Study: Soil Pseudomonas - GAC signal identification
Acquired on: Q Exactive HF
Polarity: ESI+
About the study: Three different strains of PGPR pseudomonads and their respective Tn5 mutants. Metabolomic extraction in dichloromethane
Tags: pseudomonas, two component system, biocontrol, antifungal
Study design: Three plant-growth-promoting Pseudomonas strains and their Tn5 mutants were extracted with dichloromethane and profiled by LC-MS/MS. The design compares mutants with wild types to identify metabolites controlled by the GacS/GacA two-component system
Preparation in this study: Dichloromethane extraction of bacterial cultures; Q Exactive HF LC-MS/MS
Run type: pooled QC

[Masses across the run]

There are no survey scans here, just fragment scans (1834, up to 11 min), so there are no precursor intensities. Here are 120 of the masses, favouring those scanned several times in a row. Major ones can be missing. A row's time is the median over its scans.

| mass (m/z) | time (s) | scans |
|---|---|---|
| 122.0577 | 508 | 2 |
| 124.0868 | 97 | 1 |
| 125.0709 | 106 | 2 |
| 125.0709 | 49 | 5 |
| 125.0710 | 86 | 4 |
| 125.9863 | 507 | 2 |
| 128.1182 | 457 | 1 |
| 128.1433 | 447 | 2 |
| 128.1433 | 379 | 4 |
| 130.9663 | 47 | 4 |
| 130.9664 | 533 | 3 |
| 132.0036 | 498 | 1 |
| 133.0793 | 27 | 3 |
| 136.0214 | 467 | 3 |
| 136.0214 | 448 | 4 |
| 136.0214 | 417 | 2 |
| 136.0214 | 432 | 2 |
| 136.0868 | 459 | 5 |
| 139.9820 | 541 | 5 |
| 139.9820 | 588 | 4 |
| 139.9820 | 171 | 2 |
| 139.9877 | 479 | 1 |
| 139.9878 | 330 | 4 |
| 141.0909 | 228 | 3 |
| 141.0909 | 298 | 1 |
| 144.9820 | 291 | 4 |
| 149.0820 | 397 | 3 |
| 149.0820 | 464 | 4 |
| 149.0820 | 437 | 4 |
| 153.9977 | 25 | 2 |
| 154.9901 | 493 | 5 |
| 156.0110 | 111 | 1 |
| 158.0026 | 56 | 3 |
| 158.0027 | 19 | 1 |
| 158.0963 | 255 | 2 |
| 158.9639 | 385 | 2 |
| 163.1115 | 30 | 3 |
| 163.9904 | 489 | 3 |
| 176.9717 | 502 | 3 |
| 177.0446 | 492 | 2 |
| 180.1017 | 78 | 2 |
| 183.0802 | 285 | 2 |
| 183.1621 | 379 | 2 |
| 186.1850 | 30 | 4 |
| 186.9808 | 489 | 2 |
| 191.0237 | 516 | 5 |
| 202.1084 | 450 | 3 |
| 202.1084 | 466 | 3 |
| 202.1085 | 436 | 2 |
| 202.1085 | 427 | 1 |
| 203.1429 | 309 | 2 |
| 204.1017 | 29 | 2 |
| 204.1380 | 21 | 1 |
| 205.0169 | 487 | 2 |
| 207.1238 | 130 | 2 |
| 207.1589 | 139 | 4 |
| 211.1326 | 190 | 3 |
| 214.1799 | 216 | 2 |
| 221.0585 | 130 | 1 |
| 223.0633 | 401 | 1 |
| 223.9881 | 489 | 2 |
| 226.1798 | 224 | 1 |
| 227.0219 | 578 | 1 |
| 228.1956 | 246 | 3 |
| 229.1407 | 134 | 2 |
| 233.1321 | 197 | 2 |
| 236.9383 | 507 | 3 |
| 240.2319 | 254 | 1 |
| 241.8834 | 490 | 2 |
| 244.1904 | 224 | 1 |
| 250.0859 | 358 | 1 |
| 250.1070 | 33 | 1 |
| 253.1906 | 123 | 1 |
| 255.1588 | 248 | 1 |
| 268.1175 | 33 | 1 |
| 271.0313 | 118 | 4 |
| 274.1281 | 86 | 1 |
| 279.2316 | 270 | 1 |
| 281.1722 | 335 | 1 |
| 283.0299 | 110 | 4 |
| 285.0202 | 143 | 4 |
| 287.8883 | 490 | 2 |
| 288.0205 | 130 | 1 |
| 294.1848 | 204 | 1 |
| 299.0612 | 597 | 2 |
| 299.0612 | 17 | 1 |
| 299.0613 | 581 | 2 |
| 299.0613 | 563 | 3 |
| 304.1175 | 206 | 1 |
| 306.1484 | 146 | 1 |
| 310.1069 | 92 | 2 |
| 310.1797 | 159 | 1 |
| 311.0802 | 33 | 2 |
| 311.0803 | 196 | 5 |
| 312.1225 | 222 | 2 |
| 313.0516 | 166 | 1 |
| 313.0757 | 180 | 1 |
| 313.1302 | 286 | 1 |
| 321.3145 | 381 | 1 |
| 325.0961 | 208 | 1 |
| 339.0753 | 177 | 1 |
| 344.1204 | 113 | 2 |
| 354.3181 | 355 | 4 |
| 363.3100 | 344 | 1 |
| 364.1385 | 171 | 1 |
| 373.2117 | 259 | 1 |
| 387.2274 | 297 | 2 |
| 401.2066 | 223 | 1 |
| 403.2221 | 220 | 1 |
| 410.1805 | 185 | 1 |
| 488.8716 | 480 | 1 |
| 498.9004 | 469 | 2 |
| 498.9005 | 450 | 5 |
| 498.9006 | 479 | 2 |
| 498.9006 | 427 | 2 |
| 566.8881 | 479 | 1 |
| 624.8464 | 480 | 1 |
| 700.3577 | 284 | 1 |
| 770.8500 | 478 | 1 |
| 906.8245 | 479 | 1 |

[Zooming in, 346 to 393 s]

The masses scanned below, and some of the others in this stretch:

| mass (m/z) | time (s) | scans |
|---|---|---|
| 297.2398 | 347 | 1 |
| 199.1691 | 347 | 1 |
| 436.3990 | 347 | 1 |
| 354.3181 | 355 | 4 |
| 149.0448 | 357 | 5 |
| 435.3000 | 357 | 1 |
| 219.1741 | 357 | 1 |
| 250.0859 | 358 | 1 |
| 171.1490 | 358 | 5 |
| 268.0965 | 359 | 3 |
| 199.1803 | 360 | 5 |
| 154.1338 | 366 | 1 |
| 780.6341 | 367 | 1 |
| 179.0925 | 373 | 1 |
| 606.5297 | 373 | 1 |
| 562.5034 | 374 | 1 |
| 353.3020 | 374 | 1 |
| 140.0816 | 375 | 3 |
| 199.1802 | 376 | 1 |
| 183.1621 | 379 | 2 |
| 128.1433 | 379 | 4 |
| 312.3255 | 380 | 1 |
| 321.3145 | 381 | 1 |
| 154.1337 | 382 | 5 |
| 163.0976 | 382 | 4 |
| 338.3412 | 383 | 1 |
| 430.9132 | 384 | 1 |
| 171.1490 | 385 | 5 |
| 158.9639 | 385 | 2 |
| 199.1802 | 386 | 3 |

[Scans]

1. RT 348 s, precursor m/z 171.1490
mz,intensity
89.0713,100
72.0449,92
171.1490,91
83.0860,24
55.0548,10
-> Likely formula C9H18N2O ([M+H]+, ion C9H19N2O+).
Annotated peaks:
  55.0548 C4H7+
  72.0449 C3H6NO+
  83.0860 C6H11+
  89.0713 C3H9N2O+
  171.1490 C9H19N2O+ (precursor)
Chance of each structure for C9H18N2O [M+H]+:
  3-Cyclohexyl-1,1-dimethylurea, CN(C)C(=O)NC1CCCCC1 (0.28)
  none of these (0.72)

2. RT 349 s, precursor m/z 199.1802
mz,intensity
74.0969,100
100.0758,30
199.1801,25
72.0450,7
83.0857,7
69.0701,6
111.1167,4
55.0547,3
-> Likely formula C11H22N2O ([M+H]+, ion C11H23N2O+).
Annotated peaks:
  69.0701 C5H9+
  72.0450 C3H6NO+
  74.0969 C4H12N+
  83.0857 C6H11+
  100.0758 C5H10NO+
  199.1801 C11H23N2O+ (precursor)
Chance of each structure for C11H22N2O [M+H]+:
  3-cyclohexyl-1,1-diethylurea, CCN(CC)C(=O)NC1CCCCC1 (0.20)
  none of these (0.80)

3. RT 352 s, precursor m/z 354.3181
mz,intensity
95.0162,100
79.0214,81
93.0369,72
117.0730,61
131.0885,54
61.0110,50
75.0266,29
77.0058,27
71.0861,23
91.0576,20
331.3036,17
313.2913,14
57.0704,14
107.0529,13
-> Small ions: 57.0704 C4H9+.

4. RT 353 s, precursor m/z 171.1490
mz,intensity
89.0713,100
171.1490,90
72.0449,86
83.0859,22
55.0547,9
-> Likely formula C9H18N2O ([M+H]+, ion C9H19N2O+).
Annotated peaks:
  55.0547 C4H7+
  72.0449 C3H6NO+
  83.0859 C6H11+
  89.0713 C3H9N2O+
  171.1490 C9H19N2O+ (precursor)
Chance of each structure for C9H18N2O [M+H]+:
  3-Cyclohexyl-1,1-dimethylurea, CN(C)C(=O)NC1CCCCC1 (0.28)
  none of these (0.72)

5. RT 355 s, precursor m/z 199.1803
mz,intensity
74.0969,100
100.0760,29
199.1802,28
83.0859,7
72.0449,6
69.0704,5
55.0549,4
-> Likely formula C11H22N2O ([M+H]+, ion C11H23N2O+). Class: Organic carbonic acids and derivatives.
Annotated peaks:
  69.0704 C5H9+
  72.0449 C3H6NO+
  74.0969 C4H12N+
  83.0859 C6H11+
  100.0760 C5H10NO+
  199.1802 C11H23N2O+ (precursor)
Chance of each structure for C11H22N2O [M+H]+:
  3-cyclohexyl-1,1-diethylurea, CCN(CC)C(=O)NC1CCCCC1 (0.20)
  none of these (0.80)

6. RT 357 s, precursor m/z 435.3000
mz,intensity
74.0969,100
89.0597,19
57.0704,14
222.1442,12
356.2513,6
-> Candidate ion formulas, none certain: C28H39N2O2+ 0.75. Top candidate: [M+H]+ of C28H38N2O2. Under C28H39N2O2+: fragment formulas: 74.0969 C4H12N+, 57.0704 C4H9+.

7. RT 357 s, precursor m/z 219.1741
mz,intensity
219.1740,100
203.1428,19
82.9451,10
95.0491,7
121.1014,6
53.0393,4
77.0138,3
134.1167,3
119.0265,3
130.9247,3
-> Composition C15H23O+; not identified further.
Annotated peaks:
  53.0393 C4H5+
  95.0491 C6H7O+
  121.1014 C9H13+
  203.1428 C14H19O+
  219.1740 C15H23O+ (precursor)

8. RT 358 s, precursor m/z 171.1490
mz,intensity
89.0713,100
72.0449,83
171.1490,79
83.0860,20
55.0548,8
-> Likely formula C9H18N2O ([M+H]+, ion C9H19N2O+).
Annotated peaks:
  55.0548 C4H7+
  72.0449 C3H6NO+
  83.0860 C6H11+
  89.0713 C3H9N2O+
  171.1490 C9H19N2O+ (precursor)
Chance of each structure for C9H18N2O [M+H]+:
  3-Cyclohexyl-1,1-dimethylurea, CN(C)C(=O)NC1CCCCC1 (0.28)
  none of these (0.72)

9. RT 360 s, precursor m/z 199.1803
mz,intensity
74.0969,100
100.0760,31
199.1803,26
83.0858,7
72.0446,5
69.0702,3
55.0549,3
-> Likely formula C11H22N2O ([M+H]+, ion C11H23N2O+). Class: Organic carbonic acids and derivatives.
Annotated peaks:
  72.0446 C3H6NO+
  74.0969 C4H12N+
  83.0858 C6H11+
  100.0760 C5H10NO+
  199.1803 C11H23N2O+ (precursor)
Chance of each structure for C11H22N2O [M+H]+:
  3-cyclohexyl-1,1-diethylurea, CCN(CC)C(=O)NC1CCCCC1 (0.20)
  none of these (0.80)

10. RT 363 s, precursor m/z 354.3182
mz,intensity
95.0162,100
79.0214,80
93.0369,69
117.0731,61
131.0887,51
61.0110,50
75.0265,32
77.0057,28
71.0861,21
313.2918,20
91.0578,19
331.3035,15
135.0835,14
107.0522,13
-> No confident match or formula.

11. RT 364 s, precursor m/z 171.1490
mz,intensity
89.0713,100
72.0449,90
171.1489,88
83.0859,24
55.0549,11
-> Likely formula C9H18N2O ([M+H]+, ion C9H19N2O+).
Annotated peaks:
  55.0549 C4H7+
  72.0449 C3H6NO+
  83.0859 C6H11+
  89.0713 C3H9N2O+
  171.1489 C9H19N2O+ (precursor)
Chance of each structure for C9H18N2O [M+H]+:
  3-Cyclohexyl-1,1-dimethylurea, CN(C)C(=O)NC1CCCCC1 (0.28)
  none of these (0.72)

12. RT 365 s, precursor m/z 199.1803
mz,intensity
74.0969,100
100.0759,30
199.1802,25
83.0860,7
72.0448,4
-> Likely formula C11H22N2O ([M+H]+, ion C11H23N2O+).
Annotated peaks:
  74.0969 C4H12N+
  83.0860 C6H11+
  100.0759 C5H10NO+
  199.1802 C11H23N2O+ (precursor)
Chance of each structure for C11H22N2O [M+H]+:
  3-cyclohexyl-1,1-diethylurea, CCN(CC)C(=O)NC1CCCCC1 (0.20)
  none of these (0.80)

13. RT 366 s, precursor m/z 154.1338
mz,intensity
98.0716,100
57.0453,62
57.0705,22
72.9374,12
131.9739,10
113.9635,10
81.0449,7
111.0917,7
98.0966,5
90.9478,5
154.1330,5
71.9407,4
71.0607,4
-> Likely formula C8H15N3 ([M+H]+, ion C8H16N3+).
Annotated peaks:
  57.0453 C2H5N2+
  57.0705 C4H9+
  81.0449 C4H5N2+
  98.0716 C4H8N3+
  98.0966 C6H12N+
  111.0917 C6H11N2+
  154.1330 C8H16N3+ (precursor)

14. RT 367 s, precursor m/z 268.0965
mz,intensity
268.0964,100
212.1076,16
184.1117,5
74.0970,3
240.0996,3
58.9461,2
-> Composition C16H14NO3+; not identified further. Class: Coumarins and derivatives.
Annotated peaks:
  184.1117 C13H14N+
  212.1076 C14H14NO+
  268.0964 C16H14NO3+ (precursor)

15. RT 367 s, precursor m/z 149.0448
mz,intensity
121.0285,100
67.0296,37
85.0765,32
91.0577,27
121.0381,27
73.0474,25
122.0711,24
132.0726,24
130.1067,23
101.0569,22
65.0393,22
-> Unknown.

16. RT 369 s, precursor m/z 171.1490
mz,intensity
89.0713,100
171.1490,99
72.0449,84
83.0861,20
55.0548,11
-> Likely formula C9H18N2O ([M+H]+, ion C9H19N2O+).
Annotated peaks:
  55.0548 C4H7+
  72.0449 C3H6NO+
  83.0861 C6H11+
  89.0713 C3H9N2O+
  171.1490 C9H19N2O+ (precursor)
Chance of each structure for C9H18N2O [M+H]+:
  3-Cyclohexyl-1,1-dimethylurea, CN(C)C(=O)NC1CCCCC1 (0.28)
  none of these (0.72)

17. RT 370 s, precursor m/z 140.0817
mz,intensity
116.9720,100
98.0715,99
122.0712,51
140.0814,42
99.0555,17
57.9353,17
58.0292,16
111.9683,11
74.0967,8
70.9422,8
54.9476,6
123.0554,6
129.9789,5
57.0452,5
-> Likely formula C6H9N3O ([M+H]+, ion C6H10N3O+). Class: Organonitrogen compounds.
Annotated peaks:
  57.0452 C2H5N2+
  58.0292 C2H4NO+
  98.0715 C4H8N3+
  99.0555 C4H7N2O+
  122.0712 C6H8N3+
  123.0554 C6H7N2O+
  140.0814 C6H10N3O+ (precursor)
Chance of each structure for C6H9N3O [M+H]+:
  4-Amino-5-hydroxymethyl-2-methylpyrimidine, Cc1ncc(CO)c(=N)[nH]1 (0.41)
  N-(1-methylpyrazol-4-yl)acetamide, CC(=O)Nc1cnn(C)c1 (0.05)
  none of these (0.54)

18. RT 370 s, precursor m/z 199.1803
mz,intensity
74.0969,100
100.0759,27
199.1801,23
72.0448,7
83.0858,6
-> Likely formula C11H22N2O ([M+H]+, ion C11H23N2O+).
Annotated peaks:
  72.0448 C3H6NO+
  74.0969 C4H12N+
  83.0858 C6H11+
  100.0759 C5H10NO+
  199.1801 C11H23N2O+ (precursor)
Chance of each structure for C11H22N2O [M+H]+:
  3-cyclohexyl-1,1-diethylurea, CCN(CC)C(=O)NC1CCCCC1 (0.20)
  none of these (0.80)

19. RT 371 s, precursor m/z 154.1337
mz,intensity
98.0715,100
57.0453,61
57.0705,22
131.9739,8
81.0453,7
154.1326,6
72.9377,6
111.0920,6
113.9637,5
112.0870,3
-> Likely formula C8H15N3 ([M+H]+, ion C8H16N3+).
Annotated peaks:
  57.0453 C2H5N2+
  57.0705 C4H9+
  81.0453 C4H5N2+
  98.0715 C4H8N3+
  111.0920 C6H11N2+
  154.1326 C8H16N3+ (precursor)

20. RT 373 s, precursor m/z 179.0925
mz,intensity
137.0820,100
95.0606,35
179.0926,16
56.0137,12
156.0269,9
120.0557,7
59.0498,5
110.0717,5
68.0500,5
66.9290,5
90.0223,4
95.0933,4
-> Likely formula C8H10N4O ([M+H]+, ion C8H11N4O+).
Annotated peaks:
  56.0137 C2H2NO+
  59.0498 C3H7O+
  68.0500 C4H6N+
  95.0606 C5H7N2+
  110.0717 C5H8N3+
  120.0557 C6H6N3+
  137.0820 C6H9N4+
  179.0926 C8H11N4O+ (precursor)

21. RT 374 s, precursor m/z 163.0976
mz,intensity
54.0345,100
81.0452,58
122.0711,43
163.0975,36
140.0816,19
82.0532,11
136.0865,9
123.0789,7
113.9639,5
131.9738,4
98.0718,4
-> Composition C8H11N4+; not identified further.
Annotated peaks:
  54.0345 C3H4N+
  81.0452 C4H5N2+
  122.0711 C6H8N3+
  136.0865 C7H10N3+
  163.0975 C8H11N4+ (precursor)

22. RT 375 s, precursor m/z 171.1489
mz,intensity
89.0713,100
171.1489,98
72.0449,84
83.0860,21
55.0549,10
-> Likely formula C9H18N2O ([M+H]+, ion C9H19N2O+).
Annotated peaks:
  55.0549 C4H7+
  72.0449 C3H6NO+
  83.0860 C6H11+
  89.0713 C3H9N2O+
  171.1489 C9H19N2O+ (precursor)
Chance of each structure for C9H18N2O [M+H]+:
  3-Cyclohexyl-1,1-dimethylurea, CN(C)C(=O)NC1CCCCC1 (0.28)
  none of these (0.72)

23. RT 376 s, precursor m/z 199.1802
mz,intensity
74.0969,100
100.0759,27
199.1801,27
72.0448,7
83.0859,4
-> Likely formula C11H22N2O ([M+H]+, ion C11H23N2O+). Class: Organic carbonic acids and derivatives.
Annotated peaks:
  72.0448 C3H6NO+
  74.0969 C4H12N+
  83.0859 C6H11+
  100.0759 C5H10NO+
  199.1801 C11H23N2O+ (precursor)
Chance of each structure for C11H22N2O [M+H]+:
  3-cyclohexyl-1,1-diethylurea, CCN(CC)C(=O)NC1CCCCC1 (0.20)
  none of these (0.80)

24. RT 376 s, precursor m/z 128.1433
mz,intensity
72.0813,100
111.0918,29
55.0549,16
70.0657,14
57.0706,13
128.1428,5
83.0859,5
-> Likely formula C8H17N ([M+H]+, ion C8H18N+). Class: Organonitrogen compounds.
Annotated peaks:
  55.0549 C4H7+
  57.0706 C4H9+
  70.0657 C4H8N+
  72.0813 C4H10N+
  83.0859 C6H11+
  128.1428 C8H18N+ (precursor)

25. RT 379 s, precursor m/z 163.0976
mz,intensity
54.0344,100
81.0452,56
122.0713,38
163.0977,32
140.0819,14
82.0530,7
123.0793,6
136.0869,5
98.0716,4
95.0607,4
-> Composition C8H11N4+; not identified further.
Annotated peaks:
  54.0344 C3H4N+
  81.0452 C4H5N2+
  98.0716 C4H8N3+
  122.0713 C6H8N3+
  136.0869 C7H10N3+
  163.0977 C8H11N4+ (precursor)

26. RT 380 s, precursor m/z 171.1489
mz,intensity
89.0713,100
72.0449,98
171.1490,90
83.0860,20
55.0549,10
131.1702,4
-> Likely formula C9H18N2O ([M+H]+, ion C9H19N2O+).
Annotated peaks:
  55.0549 C4H7+
  72.0449 C3H6NO+
  83.0860 C6H11+
  89.0713 C3H9N2O+
  171.1490 C9H19N2O+ (precursor)
Chance of each structure for C9H18N2O [M+H]+:
  3-Cyclohexyl-1,1-dimethylurea, CN(C)C(=O)NC1CCCCC1 (0.28)
  none of these (0.72)

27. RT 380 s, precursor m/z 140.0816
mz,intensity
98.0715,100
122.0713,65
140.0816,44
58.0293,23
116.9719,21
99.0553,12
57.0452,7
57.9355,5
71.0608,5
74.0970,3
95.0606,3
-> Composition C6H10N3O+; not identified further. Class: Organonitrogen compounds.
Annotated peaks:
  57.0452 C2H5N2+
  58.0293 C2H4NO+
  71.0608 C3H7N2+
  98.0715 C4H8N3+
  99.0553 C4H7N2O+
  122.0713 C6H8N3+
  140.0816 C6H10N3O+ (precursor)

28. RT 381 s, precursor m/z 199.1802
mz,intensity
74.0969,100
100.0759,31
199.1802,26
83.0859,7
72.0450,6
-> Likely formula C11H22N2O ([M+H]+, ion C11H23N2O+). Class: Organic carbonic acids and derivatives.
Annotated peaks:
  72.0450 C3H6NO+
  74.0969 C4H12N+
  83.0859 C6H11+
  100.0759 C5H10NO+
  199.1802 C11H23N2O+ (precursor)
Chance of each structure for C11H22N2O [M+H]+:
  3-cyclohexyl-1,1-diethylurea, CCN(CC)C(=O)NC1CCCCC1 (0.20)
  none of these (0.80)

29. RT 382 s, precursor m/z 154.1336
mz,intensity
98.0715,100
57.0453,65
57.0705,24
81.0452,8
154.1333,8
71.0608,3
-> Likely formula C8H15N3 ([M+H]+, ion C8H16N3+).
Annotated peaks:
  57.0453 C2H5N2+
  57.0705 C4H9+
  81.0452 C4H5N2+
  98.0715 C4H8N3+
  154.1333 C8H16N3+ (precursor)

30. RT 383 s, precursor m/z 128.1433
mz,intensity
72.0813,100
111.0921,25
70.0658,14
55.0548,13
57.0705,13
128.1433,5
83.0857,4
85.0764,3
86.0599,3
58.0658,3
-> Likely formula C8H17N ([M+H]+, ion C8H18N+). Class: Organonitrogen compounds.
Annotated peaks:
  55.0548 C4H7+
  57.0705 C4H9+
  70.0658 C4H8N+
  72.0813 C4H10N+
  128.1433 C8H18N+ (precursor)

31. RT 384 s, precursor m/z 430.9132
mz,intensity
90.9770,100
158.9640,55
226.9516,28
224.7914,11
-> Reads as salt cluster ion.

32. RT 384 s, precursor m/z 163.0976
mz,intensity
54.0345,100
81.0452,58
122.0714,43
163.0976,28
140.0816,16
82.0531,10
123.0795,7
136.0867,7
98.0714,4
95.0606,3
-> Composition C8H11N4+; not identified further.
Annotated peaks:
  54.0345 C3H4N+
  81.0452 C4H5N2+
  98.0714 C4H8N3+
  122.0714 C6H8N3+
  136.0867 C7H10N3+
  163.0976 C8H11N4+ (precursor)

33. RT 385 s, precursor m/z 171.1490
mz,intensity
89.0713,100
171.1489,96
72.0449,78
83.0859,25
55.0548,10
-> Likely formula C9H18N2O ([M+H]+, ion C9H19N2O+).
Annotated peaks:
  55.0548 C4H7+
  72.0449 C3H6NO+
  83.0859 C6H11+
  89.0713 C3H9N2O+
  171.1489 C9H19N2O+ (precursor)
Chance of each structure for C9H18N2O [M+H]+:
  3-Cyclohexyl-1,1-dimethylurea, CN(C)C(=O)NC1CCCCC1 (0.28)
  none of these (0.72)

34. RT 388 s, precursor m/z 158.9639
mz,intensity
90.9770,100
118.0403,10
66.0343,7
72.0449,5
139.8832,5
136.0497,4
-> Unassigned.

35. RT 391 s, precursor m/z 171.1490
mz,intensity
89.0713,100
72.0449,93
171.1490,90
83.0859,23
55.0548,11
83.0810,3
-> Tentatively 3-Cyclohexyl-1,1-dimethylurea, CN(C)C(=O)NC1CCCCC1 (C9H18N2O, [M+H]+).
Annotated peaks:
  55.0548 C4H7+
  72.0449 C3H6NO+
  83.0859 C6H11+
  89.0713 C3H9N2O+
  171.1490 C9H19N2O+ (precursor)
Chance of each structure for C9H18N2O [M+H]+:
  3-Cyclohexyl-1,1-dimethylurea, CN(C)C(=O)NC1CCCCC1 (0.66)
  none of these (0.34)

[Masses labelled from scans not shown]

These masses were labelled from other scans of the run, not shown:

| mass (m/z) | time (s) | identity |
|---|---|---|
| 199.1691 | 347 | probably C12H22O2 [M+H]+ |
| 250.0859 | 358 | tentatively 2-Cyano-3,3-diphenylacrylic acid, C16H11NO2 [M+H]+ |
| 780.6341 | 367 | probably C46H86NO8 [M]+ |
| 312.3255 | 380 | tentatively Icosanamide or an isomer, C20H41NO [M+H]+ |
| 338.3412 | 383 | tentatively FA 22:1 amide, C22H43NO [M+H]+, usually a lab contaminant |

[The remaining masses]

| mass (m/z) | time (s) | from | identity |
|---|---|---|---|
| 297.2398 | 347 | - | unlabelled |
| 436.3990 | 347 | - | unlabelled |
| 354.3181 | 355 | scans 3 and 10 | unlabelled |
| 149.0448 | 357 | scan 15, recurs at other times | unlabelled (perhaps background, or a peak's tail) |
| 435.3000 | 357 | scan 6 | unlabelled |
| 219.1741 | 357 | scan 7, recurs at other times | C15H23O+ (perhaps background, or a peak's tail) |
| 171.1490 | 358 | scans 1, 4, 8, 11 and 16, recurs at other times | probably C9H18N2O [M+H]+ (perhaps background, or a peak's tail) |
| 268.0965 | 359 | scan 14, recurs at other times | C16H14NO3+ (perhaps background, or a peak's tail) |
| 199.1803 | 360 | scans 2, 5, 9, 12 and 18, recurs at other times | probably C11H22N2O [M+H]+ (perhaps background, or a peak's tail) |
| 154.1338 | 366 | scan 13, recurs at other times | probably C8H15N3 [M+H]+ (perhaps background, or a peak's tail) |
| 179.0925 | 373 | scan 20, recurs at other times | probably C8H10N4O [M+H]+ (perhaps background, or a peak's tail) |
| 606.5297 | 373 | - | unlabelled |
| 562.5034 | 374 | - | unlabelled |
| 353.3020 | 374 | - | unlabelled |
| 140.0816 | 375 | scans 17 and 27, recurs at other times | probably C6H9N3O [M+H]+ (perhaps background, or a peak's tail) |
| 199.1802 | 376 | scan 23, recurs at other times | probably C11H22N2O [M+H]+ (perhaps background, or a peak's tail) |
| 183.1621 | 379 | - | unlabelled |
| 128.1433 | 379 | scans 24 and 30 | probably C8H17N [M+H]+ |
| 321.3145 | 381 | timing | probably [M+H-NH3]+ of the molecule that gives 338.3412 (tentatively FA 22:1 amide), usually a lab contaminant |
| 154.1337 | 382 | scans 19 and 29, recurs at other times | probably C8H15N3 [M+H]+ (perhaps background, or a peak's tail) |
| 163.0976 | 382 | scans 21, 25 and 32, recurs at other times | C8H11N4+ (perhaps background, or a peak's tail) |
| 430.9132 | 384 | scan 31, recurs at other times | probably a salt cluster ion (perhaps background, or a peak's tail) |
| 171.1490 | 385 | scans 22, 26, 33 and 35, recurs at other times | tentatively 3-Cyclohexyl-1,1-dimethylurea, C9H18N2O [M+H]+ (perhaps background, or a peak's tail) |
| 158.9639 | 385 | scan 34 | unlabelled |
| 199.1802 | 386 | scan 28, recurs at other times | probably C11H22N2O [M+H]+ (perhaps background, or a peak's tail) |

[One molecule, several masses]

- At 383 s, 2 masses probably come from one molecule, tentatively FA 22:1 amide (C22H43NO), usually a lab contaminant: 338.3412 [M+H]+ and 321.3145 [M+H-NH3]+.